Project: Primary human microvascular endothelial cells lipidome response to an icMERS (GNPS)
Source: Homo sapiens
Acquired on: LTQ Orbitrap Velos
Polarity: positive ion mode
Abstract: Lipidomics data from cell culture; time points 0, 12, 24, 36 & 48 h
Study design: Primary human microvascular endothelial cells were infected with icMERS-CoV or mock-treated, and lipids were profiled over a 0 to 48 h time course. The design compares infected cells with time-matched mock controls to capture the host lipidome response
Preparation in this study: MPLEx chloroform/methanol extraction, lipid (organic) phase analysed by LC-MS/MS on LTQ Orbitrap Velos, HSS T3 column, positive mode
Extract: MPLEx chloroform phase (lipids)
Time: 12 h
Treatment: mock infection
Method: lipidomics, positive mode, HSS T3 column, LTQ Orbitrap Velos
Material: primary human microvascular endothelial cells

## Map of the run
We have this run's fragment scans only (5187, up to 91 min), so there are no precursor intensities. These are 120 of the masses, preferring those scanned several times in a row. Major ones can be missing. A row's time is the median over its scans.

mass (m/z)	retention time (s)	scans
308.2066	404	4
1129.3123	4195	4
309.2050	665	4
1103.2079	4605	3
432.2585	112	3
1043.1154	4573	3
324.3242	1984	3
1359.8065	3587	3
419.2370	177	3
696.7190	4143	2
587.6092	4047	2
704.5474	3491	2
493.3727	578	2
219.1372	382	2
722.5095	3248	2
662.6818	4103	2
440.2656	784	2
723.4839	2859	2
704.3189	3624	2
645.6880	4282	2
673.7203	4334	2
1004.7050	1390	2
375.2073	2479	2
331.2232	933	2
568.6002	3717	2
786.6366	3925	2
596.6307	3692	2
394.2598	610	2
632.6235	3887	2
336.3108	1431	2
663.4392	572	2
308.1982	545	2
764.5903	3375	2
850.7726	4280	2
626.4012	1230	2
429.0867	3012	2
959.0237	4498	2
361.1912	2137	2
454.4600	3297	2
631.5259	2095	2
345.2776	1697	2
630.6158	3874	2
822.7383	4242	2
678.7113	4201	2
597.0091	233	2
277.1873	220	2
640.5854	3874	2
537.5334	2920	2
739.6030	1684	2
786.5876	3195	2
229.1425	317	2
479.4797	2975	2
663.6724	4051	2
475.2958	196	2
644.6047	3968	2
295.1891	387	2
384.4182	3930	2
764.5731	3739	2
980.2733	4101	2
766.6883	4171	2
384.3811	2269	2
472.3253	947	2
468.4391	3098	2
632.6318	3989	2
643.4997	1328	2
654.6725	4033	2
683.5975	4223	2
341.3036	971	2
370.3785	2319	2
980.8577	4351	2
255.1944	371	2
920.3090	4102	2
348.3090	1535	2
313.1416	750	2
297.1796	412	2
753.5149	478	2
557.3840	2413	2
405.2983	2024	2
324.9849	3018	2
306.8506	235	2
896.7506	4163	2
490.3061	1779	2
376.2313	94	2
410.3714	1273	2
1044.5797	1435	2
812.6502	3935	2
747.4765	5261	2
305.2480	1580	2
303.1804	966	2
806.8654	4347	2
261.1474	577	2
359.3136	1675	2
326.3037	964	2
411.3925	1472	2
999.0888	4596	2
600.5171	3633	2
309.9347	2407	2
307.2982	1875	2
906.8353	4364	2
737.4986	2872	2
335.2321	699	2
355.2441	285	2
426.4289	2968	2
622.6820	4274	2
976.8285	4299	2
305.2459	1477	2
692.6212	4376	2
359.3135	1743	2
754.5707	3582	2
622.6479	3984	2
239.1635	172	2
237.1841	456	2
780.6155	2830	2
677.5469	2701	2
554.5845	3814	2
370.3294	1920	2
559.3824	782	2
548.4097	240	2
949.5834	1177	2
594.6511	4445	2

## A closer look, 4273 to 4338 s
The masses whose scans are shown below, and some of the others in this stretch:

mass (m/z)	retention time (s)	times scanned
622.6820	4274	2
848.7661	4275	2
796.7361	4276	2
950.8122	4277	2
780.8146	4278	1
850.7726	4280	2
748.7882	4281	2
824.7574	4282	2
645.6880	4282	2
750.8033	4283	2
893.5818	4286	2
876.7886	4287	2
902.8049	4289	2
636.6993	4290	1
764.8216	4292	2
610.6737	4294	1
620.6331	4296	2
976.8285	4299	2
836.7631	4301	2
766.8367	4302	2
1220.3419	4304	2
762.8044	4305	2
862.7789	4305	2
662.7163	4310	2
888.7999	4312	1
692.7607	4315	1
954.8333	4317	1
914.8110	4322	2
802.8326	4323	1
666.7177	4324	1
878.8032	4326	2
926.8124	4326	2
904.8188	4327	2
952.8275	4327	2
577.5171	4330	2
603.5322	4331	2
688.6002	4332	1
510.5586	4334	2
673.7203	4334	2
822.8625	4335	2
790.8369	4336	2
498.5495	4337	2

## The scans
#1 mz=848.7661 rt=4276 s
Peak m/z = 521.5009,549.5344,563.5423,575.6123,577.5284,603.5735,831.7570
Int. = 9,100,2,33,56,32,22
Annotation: Best ion formula, uncertain: C53H102NO6+.

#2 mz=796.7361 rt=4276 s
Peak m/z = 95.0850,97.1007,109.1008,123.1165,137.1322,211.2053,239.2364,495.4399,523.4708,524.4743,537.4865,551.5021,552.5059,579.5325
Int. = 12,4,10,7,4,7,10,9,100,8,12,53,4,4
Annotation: [M+NH4]+ of TG 46:0, C49H94O6 (rule-based lipid annotation).
Peak formulas, by exact mass: 579.5325 C37H71O4+ | 551.5021 C35H67O4+ | 537.4865 C34H65O4+ | 523.4708 C33H63O4+ | 495.4399 C31H59O4+ | 239.2364 C16H31O+ | 211.2053 C14H27O+ | 123.1165 C9H15+ | 109.1008 C8H13+ | 95.0850 C7H11+

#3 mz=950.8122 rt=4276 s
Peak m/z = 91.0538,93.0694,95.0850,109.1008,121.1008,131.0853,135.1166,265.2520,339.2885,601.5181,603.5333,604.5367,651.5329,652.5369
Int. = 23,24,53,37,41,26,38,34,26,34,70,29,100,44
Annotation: Lipid: TG 58:7 (C61H104O6, [M+NH4]+). Sum composition; the individual chains are not resolved.
Peak formulas, by exact mass: 651.5329 C43H71O4+ | 603.5333 C39H71O4+ | 601.5181 C39H69O4+ | 339.2885 C21H39O3+ | 265.2520 C18H33O+ | 135.1166 C10H15+ | 131.0853 C10H11+ | 121.1008 C9H13+ | 109.1008 C8H13+ | 95.0850 C7H11+ | 93.0694 C7H9+ | 91.0538 C7H7+

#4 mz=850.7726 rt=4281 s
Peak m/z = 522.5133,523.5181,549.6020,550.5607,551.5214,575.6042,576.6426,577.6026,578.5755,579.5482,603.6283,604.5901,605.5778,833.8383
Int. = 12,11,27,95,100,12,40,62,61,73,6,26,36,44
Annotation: Best ion formula, uncertain: C53H102NO6+. What was isolated is the M+2 isotope of that ion.

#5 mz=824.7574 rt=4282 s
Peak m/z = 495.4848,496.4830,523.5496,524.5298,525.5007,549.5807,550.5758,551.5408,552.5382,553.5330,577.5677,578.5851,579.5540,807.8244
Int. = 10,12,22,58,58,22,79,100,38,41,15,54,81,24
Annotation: Best ion formula, uncertain: C51H100NO6+. What was isolated is the M+2 isotope of that ion.

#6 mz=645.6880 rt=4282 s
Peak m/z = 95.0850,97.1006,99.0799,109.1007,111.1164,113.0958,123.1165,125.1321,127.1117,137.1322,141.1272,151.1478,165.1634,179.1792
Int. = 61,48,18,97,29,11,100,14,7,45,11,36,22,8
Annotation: Formula candidates: C45H89O+, score 0.75. Top candidate: [M+H]+ of C45H88O. Assuming C45H89O+: fragments: 179.1792 C13H23+, 165.1634 C12H21+, 151.1478 C11H19+, 141.1272 C9H17O+, 137.1322 C10H17+, 127.1117 C8H15O+, 125.1321 C9H17+, 123.1165 C9H15+, 113.0958 C7H13O+, 111.1164 C8H15+, 109.1007 C8H13+, 99.0799 C6H11O+, 97.1006 C7H13+, 95.0850 C7H11+. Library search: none.

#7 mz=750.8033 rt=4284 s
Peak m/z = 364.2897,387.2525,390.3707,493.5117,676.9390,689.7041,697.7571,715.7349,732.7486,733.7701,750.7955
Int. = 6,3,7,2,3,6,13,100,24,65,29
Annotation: Best ion formula, uncertain: C50H104NO2+. Much of the strong signal is not assigned to this ion.

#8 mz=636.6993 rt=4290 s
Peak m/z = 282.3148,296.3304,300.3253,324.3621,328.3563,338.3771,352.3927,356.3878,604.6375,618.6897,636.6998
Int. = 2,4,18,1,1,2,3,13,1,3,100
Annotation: Best ion formula, uncertain: C43H90NO+. Confidence 0.66.
Peak formulas, by exact mass: 636.6998 C43H90NO+ (precursor) | 618.6897 C43H88N+ loss of H2O | 356.3878 C23H50NO+ | 352.3927 C24H50N+ | 338.3771 C23H48N+ | 328.3563 C21H46NO+ | 324.3621 C22H46N+ | 300.3253 C19H42NO+ | 296.3304 C20H42N+ | 282.3148 C19H40N+

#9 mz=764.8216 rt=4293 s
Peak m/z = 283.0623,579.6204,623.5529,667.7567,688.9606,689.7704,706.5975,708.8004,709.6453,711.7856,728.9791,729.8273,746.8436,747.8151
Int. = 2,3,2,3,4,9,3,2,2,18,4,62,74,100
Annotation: Best ion formula, uncertain: C51H106NO2+. This scan alone may not settle the call.

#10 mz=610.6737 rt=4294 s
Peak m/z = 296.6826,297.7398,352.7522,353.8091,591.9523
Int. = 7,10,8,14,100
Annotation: Likely inorganic or metal-containing ion. Confidence 0.65.

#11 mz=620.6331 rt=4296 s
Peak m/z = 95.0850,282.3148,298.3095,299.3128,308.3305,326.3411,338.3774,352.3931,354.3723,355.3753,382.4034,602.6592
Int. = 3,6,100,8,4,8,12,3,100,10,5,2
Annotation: Composition C41H82NO2+; not identified further. Confidence 0.97.
Peak formulas, by exact mass: 382.4034 C25H52NO+ | 354.3723 C23H48NO+ | 338.3774 C23H48N+ | 326.3411 C21H44NO+ | 308.3305 C21H42N+ | 298.3095 C19H40NO+ | 282.3148 C19H40N+

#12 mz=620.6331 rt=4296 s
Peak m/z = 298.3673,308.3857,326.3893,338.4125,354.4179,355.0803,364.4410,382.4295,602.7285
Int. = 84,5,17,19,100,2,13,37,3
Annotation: Composition C41H82NO2+; not identified further. This scan alone may not settle the call. Much of the strong signal is not assigned to this ion.

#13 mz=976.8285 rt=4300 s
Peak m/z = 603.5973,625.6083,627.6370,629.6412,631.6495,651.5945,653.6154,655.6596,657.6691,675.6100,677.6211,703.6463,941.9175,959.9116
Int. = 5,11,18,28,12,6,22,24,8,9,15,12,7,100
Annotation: Best ion formula, uncertain: C63H110NO6+.

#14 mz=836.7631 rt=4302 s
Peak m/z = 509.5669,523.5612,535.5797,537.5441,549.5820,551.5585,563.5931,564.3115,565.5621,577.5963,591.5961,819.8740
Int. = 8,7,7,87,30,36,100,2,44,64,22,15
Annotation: Composition C52H102NO6+; not identified further. This scan alone may not settle the call.

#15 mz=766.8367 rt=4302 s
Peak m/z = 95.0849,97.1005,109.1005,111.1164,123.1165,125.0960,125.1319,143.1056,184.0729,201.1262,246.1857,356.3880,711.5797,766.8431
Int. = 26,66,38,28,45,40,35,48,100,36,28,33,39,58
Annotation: Fragments with one fitting formula: 125.1319 C9H17+, 125.0960 C8H13O+, 123.1165 C9H15+, 111.1164 C8H15+, 109.1005 C8H13+, 97.1005 C7H13+, 95.0849 C7H11+. Formula: undetermined. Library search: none.

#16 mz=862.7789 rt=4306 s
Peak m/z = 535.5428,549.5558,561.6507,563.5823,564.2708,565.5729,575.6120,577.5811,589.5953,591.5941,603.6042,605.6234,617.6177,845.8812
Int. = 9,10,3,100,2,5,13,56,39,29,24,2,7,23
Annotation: Best ion formula, uncertain: C54H104NO6+. This scan alone may not settle the call.

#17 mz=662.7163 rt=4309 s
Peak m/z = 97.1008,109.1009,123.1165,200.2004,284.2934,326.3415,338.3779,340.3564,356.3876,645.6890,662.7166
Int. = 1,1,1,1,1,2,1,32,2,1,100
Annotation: Best ion formula, uncertain: C45H92NO+. Confidence 0.67.
Candidates for C45H91NO [M+H]+, with the chance of each: CCCCCCCCCCCCCCCCCCCCCCCNC(=O)CCCCCCCCCCCCCCCCCCCCC (in silico) (0.17) | other (0.83)
Peak formulas, by exact mass: 662.7166 C45H92NO+ (precursor) | 645.6890 C45H89O+ loss of NH3 | 356.3876 C23H50NO+ | 340.3564 C22H46NO+ | 326.3415 C21H44NO+ | 284.2934 C18H38NO+

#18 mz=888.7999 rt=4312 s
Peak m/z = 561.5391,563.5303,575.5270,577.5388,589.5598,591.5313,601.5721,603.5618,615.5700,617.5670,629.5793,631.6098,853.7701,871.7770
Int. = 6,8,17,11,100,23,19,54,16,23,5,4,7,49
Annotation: Best ion formula, uncertain: C56H106NO6+. This scan alone may not settle the call.

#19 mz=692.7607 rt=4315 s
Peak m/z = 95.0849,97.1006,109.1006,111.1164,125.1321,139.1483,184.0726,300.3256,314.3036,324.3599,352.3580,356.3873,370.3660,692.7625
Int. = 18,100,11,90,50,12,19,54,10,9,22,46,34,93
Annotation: Likely inorganic or metal-containing ion. This scan alone may not settle the call. Confidence 0.76.

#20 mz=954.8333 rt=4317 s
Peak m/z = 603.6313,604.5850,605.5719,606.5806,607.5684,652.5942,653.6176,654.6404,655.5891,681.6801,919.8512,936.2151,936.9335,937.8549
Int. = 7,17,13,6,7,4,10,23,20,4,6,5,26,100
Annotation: Best ion formula, uncertain: C61H110NO6+. What was isolated is the M+2 isotope of that ion.

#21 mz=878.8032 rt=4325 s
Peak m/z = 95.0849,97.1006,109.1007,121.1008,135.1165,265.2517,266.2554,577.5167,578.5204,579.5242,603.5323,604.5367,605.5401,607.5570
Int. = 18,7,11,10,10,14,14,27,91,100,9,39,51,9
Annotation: Fragments with one fitting formula: 135.1165 C10H15+, 121.1008 C9H13+, 109.1007 C8H13+, 97.1006 C7H13+, 95.0849 C7H11+. Formula: undetermined. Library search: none.

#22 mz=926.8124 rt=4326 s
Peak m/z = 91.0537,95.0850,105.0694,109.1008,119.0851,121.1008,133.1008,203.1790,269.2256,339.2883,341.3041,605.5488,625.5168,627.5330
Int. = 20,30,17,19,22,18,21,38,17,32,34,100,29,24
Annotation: Level 3: TG 56:5 | C59H104O6 | [M+NH4]+.
Peak formulas, by exact mass: 627.5330 C41H71O4+ | 625.5168 C41H69O4+ | 605.5488 C39H73O4+ | 341.3041 C21H41O3+ | 339.2883 C21H39O3+ | 269.2256 C20H29+ | 203.1790 C15H23+ | 133.1008 C10H13+ | 121.1008 C9H13+ | 119.0851 C9H11+ | 109.1008 C8H13+ | 105.0694 C8H9+ | 95.0850 C7H11+ | 91.0537 C7H7+

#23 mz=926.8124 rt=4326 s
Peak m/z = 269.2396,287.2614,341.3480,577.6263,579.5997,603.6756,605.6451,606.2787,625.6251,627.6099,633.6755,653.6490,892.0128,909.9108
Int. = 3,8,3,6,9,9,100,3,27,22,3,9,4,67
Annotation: Composition C59H108NO6+; not identified further. This scan alone may not settle the call. Confidence 0.97.
Peak formulas, by exact mass: 625.6251 C44H81O+ | 603.6756 C43H87+ | 577.6263 C40H81O+

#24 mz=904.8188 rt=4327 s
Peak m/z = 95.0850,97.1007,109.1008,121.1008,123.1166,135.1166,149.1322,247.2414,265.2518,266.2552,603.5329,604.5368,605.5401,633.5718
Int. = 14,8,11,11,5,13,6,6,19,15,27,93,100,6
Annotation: Fragments with one fitting formula: 149.1322 C11H17+, 135.1166 C10H15+, 123.1166 C9H15+, 121.1008 C9H13+, 109.1008 C8H13+, 97.1007 C7H13+, 95.0850 C7H11+. Formula: undetermined. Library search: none.

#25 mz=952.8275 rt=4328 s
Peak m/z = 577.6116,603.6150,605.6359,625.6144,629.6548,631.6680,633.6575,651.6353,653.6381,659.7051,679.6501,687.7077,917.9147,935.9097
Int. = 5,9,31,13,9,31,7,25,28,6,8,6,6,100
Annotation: Best ion formula, uncertain: C61H110NO6+.

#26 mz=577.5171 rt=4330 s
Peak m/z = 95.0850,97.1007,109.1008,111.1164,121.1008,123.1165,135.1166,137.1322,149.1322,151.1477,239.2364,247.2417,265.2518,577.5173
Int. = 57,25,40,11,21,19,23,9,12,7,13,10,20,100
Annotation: Composition C37H69O4+; not identified further. Confidence 1.00. Class: Glycerolipids.
Peak formulas, by exact mass: 577.5173 C37H69O4+ (precursor) | 265.2518 C18H33O+ | 247.2417 C18H31+ | 239.2364 C16H31O+ | 151.1477 C11H19+ | 149.1322 C11H17+ | 137.1322 C10H17+ | 135.1166 C10H15+ | 123.1165 C9H15+ | 121.1008 C9H13+ | 111.1164 C8H15+ | 109.1008 C8H13+ | 97.1007 C7H13+ | 95.0850 C7H11+

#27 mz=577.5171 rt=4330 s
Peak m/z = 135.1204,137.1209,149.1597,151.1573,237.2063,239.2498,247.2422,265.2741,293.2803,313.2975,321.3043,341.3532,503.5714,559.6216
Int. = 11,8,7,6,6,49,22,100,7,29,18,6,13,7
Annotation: Best ion formula, uncertain: C37H69O4+.

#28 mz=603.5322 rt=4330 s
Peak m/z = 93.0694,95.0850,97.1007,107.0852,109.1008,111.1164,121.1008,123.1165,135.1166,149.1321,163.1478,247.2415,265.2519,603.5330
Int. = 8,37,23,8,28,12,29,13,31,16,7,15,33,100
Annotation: Composition C39H71O4+; not identified further. Confidence 1.00.
Peak formulas, by exact mass: 603.5330 C39H71O4+ (precursor) | 265.2519 C18H33O+ | 247.2415 C18H31+ | 163.1478 C12H19+ | 149.1321 C11H17+ | 135.1166 C10H15+ | 123.1165 C9H15+ | 121.1008 C9H13+ | 111.1164 C8H15+ | 109.1008 C8H13+ | 107.0852 C8H11+ | 97.1007 C7H13+ | 95.0850 C7H11+ | 93.0694 C7H9+

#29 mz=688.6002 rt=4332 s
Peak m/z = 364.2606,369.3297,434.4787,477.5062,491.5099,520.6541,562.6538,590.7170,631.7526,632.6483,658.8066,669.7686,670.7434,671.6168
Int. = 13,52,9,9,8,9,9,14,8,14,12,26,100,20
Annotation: Best ion formula, uncertain: C47H78NO2+.

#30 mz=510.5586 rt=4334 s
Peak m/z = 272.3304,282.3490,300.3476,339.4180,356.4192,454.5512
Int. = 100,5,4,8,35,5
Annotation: Composition C34H72NO+; not identified further. This scan alone may not settle the call. Much of the strong signal is not assigned to this ion.

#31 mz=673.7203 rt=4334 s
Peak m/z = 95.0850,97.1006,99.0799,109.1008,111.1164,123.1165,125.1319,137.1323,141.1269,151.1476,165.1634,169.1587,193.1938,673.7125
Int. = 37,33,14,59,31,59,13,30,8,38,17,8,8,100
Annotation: Formula candidates: C47H93O+, score 0.81. Top candidate: [M+H]+ of C47H92O. Assuming C47H93O+: assigned product ions: 193.1938 C14H25+, 169.1587 C11H21O+, 165.1634 C12H21+, 151.1476 C11H19+, 141.1269 C9H17O+, 137.1323 C10H17+, 125.1319 C9H17+, 123.1165 C9H15+, 111.1164 C8H15+, 109.1008 C8H13+, 99.0799 C6H11O+, 97.1006 C7H13+, 95.0850 C7H11+. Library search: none.

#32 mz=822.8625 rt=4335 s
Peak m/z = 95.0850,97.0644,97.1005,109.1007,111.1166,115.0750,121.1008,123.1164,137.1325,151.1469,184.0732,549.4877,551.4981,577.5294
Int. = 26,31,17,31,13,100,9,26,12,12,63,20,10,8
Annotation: Fragments with one fitting formula: 151.1469 C11H19+, 137.1325 C10H17+, 123.1164 C9H15+, 121.1008 C9H13+, 115.0750 C6H11O2+, 111.1166 C8H15+, 109.1007 C8H13+, 97.1005 C7H13+, 95.0850 C7H11+. Formula: undetermined. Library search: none.

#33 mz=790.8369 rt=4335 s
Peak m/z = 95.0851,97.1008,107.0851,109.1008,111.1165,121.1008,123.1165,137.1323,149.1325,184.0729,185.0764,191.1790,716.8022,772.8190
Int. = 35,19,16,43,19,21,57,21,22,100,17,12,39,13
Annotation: Fragments with one fitting formula: 149.1325 C11H17+, 137.1323 C10H17+, 123.1165 C9H15+, 121.1008 C9H13+, 111.1165 C8H15+, 109.1008 C8H13+, 107.0851 C8H11+, 97.1008 C7H13+, 95.0851 C7H11+. Formula: undetermined. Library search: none.

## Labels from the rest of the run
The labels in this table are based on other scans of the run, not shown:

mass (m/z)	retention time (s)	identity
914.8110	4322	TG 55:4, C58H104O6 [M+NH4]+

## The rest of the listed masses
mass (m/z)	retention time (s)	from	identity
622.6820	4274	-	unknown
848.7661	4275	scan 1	tentatively C53H102NO6+
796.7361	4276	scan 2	TG 46:0, C49H94O6 [M+NH4]+
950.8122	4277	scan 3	TG 58:7, C61H104O6 [M+NH4]+
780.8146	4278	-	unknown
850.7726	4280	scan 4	perhaps an isotope peak of C53H102NO6+
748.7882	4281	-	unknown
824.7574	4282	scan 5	perhaps an isotope peak of C51H100NO6+
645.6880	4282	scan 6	unknown
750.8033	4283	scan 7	tentatively C50H104NO2+ (the spectrum may be mixed)
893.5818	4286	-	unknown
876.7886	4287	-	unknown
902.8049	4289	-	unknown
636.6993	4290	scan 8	tentatively C43H90NO+
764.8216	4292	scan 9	tentatively C51H106NO2+
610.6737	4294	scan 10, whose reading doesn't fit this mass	unknown
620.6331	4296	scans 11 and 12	C41H82NO2+
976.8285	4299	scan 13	tentatively C63H110NO6+
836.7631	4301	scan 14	probably C52H102NO6+
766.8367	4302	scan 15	unknown
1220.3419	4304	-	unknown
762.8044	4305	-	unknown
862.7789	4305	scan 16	tentatively C54H104NO6+
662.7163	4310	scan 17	tentatively C45H92NO+
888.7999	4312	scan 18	tentatively C56H106NO6+
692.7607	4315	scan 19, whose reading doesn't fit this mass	unknown
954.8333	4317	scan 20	perhaps an isotope peak of C61H110NO6+
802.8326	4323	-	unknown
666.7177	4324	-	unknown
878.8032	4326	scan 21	unknown
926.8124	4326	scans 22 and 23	TG 56:5, C59H104O6 [M+NH4]+
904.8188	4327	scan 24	unknown
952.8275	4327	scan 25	tentatively C61H110NO6+
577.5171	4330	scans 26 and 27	C37H69O4+
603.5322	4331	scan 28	C39H71O4+
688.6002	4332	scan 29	tentatively C47H78NO2+
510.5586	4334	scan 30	probably C34H72NO+ (the spectrum may be mixed)
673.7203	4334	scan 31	unknown
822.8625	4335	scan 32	unknown
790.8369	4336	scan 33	unknown
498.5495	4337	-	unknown